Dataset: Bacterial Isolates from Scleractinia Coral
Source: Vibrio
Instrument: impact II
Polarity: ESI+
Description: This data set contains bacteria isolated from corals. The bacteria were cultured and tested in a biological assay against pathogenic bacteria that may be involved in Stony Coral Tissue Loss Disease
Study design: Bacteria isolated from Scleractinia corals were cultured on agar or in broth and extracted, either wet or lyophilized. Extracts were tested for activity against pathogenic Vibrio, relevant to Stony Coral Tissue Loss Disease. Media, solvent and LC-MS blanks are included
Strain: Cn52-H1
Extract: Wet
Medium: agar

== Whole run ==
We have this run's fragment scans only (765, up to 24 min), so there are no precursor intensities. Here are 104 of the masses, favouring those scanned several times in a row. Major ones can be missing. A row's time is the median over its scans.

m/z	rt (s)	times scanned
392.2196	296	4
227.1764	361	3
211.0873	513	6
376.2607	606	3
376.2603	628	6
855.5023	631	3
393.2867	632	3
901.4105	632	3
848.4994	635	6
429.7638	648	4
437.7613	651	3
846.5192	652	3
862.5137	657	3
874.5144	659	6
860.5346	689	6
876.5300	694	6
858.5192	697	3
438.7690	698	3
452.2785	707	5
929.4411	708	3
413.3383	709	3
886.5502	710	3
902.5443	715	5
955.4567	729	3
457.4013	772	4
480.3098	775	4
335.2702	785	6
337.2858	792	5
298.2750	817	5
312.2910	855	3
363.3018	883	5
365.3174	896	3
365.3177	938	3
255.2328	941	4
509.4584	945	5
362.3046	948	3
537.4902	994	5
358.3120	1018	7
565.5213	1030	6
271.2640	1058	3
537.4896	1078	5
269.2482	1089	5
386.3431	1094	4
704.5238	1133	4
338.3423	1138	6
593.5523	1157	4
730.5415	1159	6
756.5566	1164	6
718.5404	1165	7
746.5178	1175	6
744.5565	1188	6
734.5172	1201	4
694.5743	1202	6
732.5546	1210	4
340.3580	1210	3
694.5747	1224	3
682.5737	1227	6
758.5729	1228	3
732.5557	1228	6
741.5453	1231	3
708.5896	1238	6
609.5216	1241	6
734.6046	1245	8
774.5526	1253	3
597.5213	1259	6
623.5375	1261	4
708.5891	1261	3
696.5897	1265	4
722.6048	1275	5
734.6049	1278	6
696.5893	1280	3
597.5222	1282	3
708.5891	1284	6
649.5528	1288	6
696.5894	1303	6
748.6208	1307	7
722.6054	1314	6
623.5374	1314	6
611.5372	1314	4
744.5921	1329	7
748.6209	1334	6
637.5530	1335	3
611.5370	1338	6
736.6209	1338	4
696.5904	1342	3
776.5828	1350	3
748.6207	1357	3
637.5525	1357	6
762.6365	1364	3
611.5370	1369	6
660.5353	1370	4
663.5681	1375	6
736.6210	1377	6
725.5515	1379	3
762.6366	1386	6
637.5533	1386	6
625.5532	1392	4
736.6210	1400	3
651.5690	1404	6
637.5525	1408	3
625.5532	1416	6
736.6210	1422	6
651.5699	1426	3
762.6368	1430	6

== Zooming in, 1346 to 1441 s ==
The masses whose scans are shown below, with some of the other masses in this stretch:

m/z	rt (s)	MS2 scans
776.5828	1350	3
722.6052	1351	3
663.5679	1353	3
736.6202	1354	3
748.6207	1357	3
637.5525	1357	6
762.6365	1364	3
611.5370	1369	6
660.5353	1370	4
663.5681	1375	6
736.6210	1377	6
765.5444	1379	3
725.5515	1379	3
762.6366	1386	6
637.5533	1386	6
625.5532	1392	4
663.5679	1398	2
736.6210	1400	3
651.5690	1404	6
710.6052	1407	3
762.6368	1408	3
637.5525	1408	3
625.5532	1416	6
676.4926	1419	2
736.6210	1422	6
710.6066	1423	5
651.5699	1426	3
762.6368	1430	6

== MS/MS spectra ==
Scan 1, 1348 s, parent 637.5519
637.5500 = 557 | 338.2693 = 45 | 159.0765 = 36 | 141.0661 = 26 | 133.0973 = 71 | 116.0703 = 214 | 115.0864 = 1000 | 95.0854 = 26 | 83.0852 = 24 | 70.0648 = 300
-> C38H73N2O5+; most likely C38H72N2O5 as [M+H]+. No structure assigned. Estimated probability 0.95. Likely class: Carboxylic acids and derivatives.
Peak formulas, by exact mass:
  m/z 637.5500 precursor
  m/z 338.2693 C20H36NO3+
  m/z 133.0973 C5H13N2O2+
  m/z 116.0703 C5H10NO2+
  m/z 115.0864 C5H11N2O+
  m/z 70.0648 C4H8N+
Candidates for C38H72N2O5 [M+H]+, with the chance of each:
  CCCCCCCCC=CCCCCCCCC(=O)OC(CCCCCCC)CCCCCCC(=O)NC(CCCN)C(=O)O (12%)
  CCCCCCC=CCCCCCCCC(=O)OC(CCCCCCCC)CCCCCCCC(=O)NC(CCCN)C(=O)O (4%)
  CCCCCCCCC=CCCCCCCCC(=O)OC(CCCCCCCCCCCC)CC(=O)NC(CCCN)C(=O)O (in silico) (4%)
  CCCCCCCCC=CCCCCCCCCCC(=O)OC(CCCCCC)CCCCCC(=O)NC(CCCN)C(=O)O (3%)
  none of these (77%)

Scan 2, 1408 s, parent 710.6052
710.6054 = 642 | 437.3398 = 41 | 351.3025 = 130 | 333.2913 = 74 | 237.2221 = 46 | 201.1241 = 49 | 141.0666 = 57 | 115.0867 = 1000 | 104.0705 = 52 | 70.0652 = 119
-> C41H80N3O6+; most likely C41H79N3O6 as [M+H]+. No structure assigned. Estimated probability 0.91.
Peak formulas, by exact mass:
  m/z 710.6054 precursor
  m/z 333.2913 C21H37N2O+
  m/z 237.2221 C16H29O+
  m/z 201.1241 C9H17N2O3+
  m/z 141.0666 C6H9N2O2+
  m/z 115.0867 C5H11N2O+
  m/z 104.0705 C4H10NO2+
  m/z 70.0652 C4H8N+
Candidates for C41H79N3O6 [M+H]+, with the chance of each:
  CCCCCCCCCCCCCCCC(=O)OC(CCCCCCCCCCCCC)CC(=O)NC(CCCN)C(=O)NCCCC(=O)O (in silico) (11%)
  none of these (89%)

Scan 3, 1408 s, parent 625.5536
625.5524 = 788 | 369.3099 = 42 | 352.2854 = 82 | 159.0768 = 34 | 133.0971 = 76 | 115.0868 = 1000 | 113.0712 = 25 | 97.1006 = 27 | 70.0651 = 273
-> The ion is C37H73N2O5+. Estimated probability 1.00. Likely class: Carboxylic acids and derivatives.
Peak formulas, by exact mass:
  m/z 625.5524 precursor
  m/z 369.3099 C21H41N2O3+
  m/z 352.2854 C21H38NO3+
  m/z 133.0971 C5H13N2O2+
  m/z 115.0868 C5H11N2O+
  m/z 70.0651 C4H8N+

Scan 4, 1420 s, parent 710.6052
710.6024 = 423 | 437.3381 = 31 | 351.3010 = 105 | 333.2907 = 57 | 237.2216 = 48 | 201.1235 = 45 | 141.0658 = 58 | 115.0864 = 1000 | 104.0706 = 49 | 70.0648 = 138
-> C41H80N3O6+; most likely C41H79N3O6 as [M+H]+. No structure assigned. Estimated probability 0.91.
Peak formulas, by exact mass:
  m/z 710.6024 precursor
  m/z 351.3010 C21H39N2O2+
  m/z 333.2907 C21H37N2O+
  m/z 237.2216 C16H29O+
  m/z 201.1235 C9H17N2O3+
  m/z 141.0658 C6H9N2O2+
  m/z 115.0864 C5H11N2O+
  m/z 104.0706 C4H10NO2+
  m/z 70.0648 C4H8N+
Candidates for C41H79N3O6 [M+H]+, with the chance of each:
  CCCCCCCCCCCCCCCC(=O)OC(CCCCCCCCCCCCC)CC(=O)NC(CCCN)C(=O)NCCCC(=O)O (in silico) (11%)
  none of these (89%)

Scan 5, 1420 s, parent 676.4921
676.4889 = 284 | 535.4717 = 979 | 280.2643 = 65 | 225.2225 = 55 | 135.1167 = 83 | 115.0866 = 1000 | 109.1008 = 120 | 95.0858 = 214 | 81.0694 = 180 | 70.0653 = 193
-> PE 31:1, C36H70NO8P, [M+H]+; phosphatidylethanolamine by its class-specific fragments.
Peak formulas, by exact mass:
  m/z 676.4889 precursor
  m/z 535.4717 C34H63O4+
  m/z 280.2643 C18H34NO+
  m/z 135.1167 C10H15+
  m/z 109.1008 C8H13+
  m/z 95.0858 C7H11+
  m/z 81.0694 C6H9+
  m/z 70.0653 C4H8N+

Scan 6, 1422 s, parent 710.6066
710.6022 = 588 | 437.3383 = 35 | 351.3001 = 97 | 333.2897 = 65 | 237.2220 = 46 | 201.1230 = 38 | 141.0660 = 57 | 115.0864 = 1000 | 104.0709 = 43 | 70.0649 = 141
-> C41H80N3O6+; most likely C41H79N3O6 as [M+H]+. No structure assigned. Estimated probability 0.91.
Peak formulas, by exact mass:
  m/z 710.6022 precursor
  m/z 351.3001 C21H39N2O2+
  m/z 333.2897 C21H37N2O+
  m/z 237.2220 C16H29O+
  m/z 141.0660 C6H9N2O2+
  m/z 115.0864 C5H11N2O+
  m/z 104.0709 C4H10NO2+
  m/z 70.0649 C4H8N+
Candidates for C41H79N3O6 [M+H]+, with the chance of each:
  CCCCCCCCCCCCCCCC(=O)OC(CCCCCCCCCCCCC)CC(=O)NC(CCCN)C(=O)NCCCC(=O)O (in silico) (11%)
  none of these (89%)

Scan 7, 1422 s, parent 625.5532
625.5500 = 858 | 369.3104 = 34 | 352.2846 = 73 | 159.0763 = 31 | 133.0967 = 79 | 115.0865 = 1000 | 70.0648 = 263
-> The ion is C37H73N2O5+. Estimated probability 1.00. Likely class: Carboxylic acids and derivatives.
Peak formulas, by exact mass:
  m/z 625.5500 precursor
  m/z 352.2846 C21H38NO3+
  m/z 133.0967 C5H13N2O2+
  m/z 115.0865 C5H11N2O+
  m/z 70.0648 C4H8N+

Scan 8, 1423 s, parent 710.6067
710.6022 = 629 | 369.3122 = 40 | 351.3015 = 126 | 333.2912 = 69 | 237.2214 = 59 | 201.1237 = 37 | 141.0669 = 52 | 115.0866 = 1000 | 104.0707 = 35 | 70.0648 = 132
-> C41H80N3O6+; most likely C41H79N3O6 as [M+H]+. No structure assigned. Estimated probability 0.91.
Peak formulas, by exact mass:
  m/z 710.6022 precursor
  m/z 369.3122 C21H41N2O3+
  m/z 351.3015 C21H39N2O2+
  m/z 333.2912 C21H37N2O+
  m/z 237.2214 C16H29O+
  m/z 115.0866 C5H11N2O+
  m/z 70.0648 C4H8N+
Candidates for C41H79N3O6 [M+H]+, with the chance of each:
  CCCCCCCCCCCCCCCC(=O)OC(CCCCCCCCCCCCC)CC(=O)NC(CCCN)C(=O)NCCCC(=O)O (in silico) (11%)
  none of these (89%)

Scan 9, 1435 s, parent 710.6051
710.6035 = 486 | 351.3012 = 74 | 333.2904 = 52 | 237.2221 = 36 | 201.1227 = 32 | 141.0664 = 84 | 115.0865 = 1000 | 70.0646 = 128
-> The ion is C41H80N3O6+. Estimated probability 0.91.
Peak formulas, by exact mass:
  m/z 710.6035 precursor
  m/z 351.3012 C21H39N2O2+
  m/z 333.2904 C21H37N2O+
  m/z 141.0664 C6H9N2O2+
  m/z 115.0865 C5H11N2O+
  m/z 70.0646 C4H8N+

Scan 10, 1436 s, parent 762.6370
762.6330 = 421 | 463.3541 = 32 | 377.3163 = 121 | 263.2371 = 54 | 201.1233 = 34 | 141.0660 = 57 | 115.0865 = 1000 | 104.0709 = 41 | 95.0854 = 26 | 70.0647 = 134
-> By mass alone: 141.0660 C6H9N2O2+, 115.0865 C5H11N2O+, 70.0647 C4H8N+.

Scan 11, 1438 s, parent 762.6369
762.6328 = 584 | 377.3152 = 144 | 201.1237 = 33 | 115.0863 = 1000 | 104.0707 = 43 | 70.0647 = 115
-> By mass alone: 115.0863 C5H11N2O+, 70.0647 C4H8N+.

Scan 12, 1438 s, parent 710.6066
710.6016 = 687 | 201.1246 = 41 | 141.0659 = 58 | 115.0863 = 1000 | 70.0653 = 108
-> Tentative composition C41H80N3O6+. Estimated probability 0.60.
Peak formulas, by exact mass:
  m/z 710.6016 precursor
  m/z 141.0659 C6H9N2O2+
  m/z 115.0863 C5H11N2O+
  m/z 70.0653 C4H8N+

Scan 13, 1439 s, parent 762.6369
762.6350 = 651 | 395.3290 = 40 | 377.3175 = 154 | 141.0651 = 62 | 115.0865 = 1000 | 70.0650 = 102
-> By mass alone: 141.0651 C6H9N2O2+, 115.0865 C5H11N2O+, 70.0650 C4H8N+.

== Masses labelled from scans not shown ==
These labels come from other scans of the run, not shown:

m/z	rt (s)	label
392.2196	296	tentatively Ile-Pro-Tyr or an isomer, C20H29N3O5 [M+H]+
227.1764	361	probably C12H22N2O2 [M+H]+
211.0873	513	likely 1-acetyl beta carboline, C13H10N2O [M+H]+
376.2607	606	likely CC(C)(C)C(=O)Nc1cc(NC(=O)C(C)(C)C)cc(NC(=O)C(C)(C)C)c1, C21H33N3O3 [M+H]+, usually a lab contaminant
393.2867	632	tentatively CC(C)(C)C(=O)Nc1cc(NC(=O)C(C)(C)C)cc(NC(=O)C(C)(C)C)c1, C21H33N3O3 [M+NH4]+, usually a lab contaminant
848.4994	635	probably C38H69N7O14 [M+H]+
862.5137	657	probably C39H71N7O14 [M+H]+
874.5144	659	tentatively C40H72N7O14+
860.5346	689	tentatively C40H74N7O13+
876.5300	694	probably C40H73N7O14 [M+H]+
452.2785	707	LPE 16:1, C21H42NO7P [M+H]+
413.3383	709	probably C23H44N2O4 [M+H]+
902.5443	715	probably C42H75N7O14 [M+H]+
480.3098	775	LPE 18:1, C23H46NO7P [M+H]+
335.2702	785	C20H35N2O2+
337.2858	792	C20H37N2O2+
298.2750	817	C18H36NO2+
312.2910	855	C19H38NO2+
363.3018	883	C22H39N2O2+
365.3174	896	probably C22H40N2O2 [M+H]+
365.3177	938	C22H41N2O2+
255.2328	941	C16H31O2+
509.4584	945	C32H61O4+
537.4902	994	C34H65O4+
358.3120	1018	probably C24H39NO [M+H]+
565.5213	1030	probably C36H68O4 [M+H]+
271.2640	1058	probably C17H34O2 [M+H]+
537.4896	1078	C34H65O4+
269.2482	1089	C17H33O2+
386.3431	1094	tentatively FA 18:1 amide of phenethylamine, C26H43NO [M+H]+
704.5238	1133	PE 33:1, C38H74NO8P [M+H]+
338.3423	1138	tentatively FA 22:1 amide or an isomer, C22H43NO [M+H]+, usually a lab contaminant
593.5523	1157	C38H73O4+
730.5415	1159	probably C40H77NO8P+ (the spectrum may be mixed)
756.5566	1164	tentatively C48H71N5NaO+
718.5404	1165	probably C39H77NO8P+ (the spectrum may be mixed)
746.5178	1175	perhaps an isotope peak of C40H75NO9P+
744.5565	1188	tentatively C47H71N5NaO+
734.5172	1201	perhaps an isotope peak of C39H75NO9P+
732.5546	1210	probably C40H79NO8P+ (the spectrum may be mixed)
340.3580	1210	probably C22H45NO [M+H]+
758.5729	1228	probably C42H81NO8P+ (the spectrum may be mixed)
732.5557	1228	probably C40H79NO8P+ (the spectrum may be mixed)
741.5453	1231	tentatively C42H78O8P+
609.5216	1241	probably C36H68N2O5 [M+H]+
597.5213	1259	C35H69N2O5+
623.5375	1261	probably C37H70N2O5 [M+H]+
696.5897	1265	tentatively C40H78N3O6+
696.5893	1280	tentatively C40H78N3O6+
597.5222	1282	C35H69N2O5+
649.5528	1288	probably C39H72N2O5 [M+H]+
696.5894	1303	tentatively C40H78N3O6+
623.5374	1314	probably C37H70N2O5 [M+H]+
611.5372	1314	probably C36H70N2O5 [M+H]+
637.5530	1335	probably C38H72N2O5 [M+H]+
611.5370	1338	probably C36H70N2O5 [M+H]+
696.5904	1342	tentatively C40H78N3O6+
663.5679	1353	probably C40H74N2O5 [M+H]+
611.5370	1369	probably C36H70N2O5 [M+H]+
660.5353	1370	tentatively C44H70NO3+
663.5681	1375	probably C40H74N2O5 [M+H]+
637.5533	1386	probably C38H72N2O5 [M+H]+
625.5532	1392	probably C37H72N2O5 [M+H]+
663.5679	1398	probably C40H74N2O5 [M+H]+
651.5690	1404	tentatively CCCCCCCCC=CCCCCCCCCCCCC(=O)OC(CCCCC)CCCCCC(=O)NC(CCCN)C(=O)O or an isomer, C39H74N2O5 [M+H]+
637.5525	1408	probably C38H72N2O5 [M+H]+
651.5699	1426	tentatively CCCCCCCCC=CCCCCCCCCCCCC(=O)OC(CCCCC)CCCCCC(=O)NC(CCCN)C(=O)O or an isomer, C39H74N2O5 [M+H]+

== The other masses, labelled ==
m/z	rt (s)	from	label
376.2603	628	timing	probably [M+H]+ of the molecule that gives 393.2867 (C21H33N3O3), usually a lab contaminant
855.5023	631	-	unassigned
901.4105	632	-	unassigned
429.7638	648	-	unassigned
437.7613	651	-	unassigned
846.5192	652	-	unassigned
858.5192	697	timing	probably [M+H-H2O]+ of the molecule that gives 876.5300 (C40H73N7O14)
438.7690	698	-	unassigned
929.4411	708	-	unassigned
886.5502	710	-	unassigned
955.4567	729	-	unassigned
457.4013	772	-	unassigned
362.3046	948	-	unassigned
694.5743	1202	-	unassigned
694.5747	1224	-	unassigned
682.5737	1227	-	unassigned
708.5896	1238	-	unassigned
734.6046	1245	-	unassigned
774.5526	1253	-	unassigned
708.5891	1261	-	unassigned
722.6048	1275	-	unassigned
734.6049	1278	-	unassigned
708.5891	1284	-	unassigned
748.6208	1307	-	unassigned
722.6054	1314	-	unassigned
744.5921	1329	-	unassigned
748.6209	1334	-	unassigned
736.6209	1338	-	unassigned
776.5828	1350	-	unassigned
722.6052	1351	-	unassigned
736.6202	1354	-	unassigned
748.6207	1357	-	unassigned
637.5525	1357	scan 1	probably C38H72N2O5 [M+H]+
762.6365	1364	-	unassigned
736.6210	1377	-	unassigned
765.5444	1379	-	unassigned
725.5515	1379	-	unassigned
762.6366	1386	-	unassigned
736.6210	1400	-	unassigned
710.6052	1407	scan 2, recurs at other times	probably C41H79N3O6 [M+H]+ (perhaps background, or a peak's tail)
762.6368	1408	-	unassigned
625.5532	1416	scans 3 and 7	C37H73N2O5+
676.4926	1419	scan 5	PE 31:1, C36H70NO8P [M+H]+
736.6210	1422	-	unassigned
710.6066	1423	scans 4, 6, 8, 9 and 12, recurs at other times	probably C41H79N3O6 [M+H]+ (perhaps background, or a peak's tail)
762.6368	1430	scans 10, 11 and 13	unassigned

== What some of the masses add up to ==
- At 632 s, 2 masses probably come from one molecule, tentatively CC(C)(C)C(=O)Nc1cc(NC(=O)C(C)(C)C)cc(NC(=O)C(C)(C)C)c1 (C21H33N3O3), usually a lab contaminant: 393.2867 [M+NH4]+ and 376.2603 [M+H]+.
- At 694 s, 2 masses probably come from one molecule, C40H73N7O14: 876.5300 [M+H]+ and 858.5192 [M+H-H2O]+.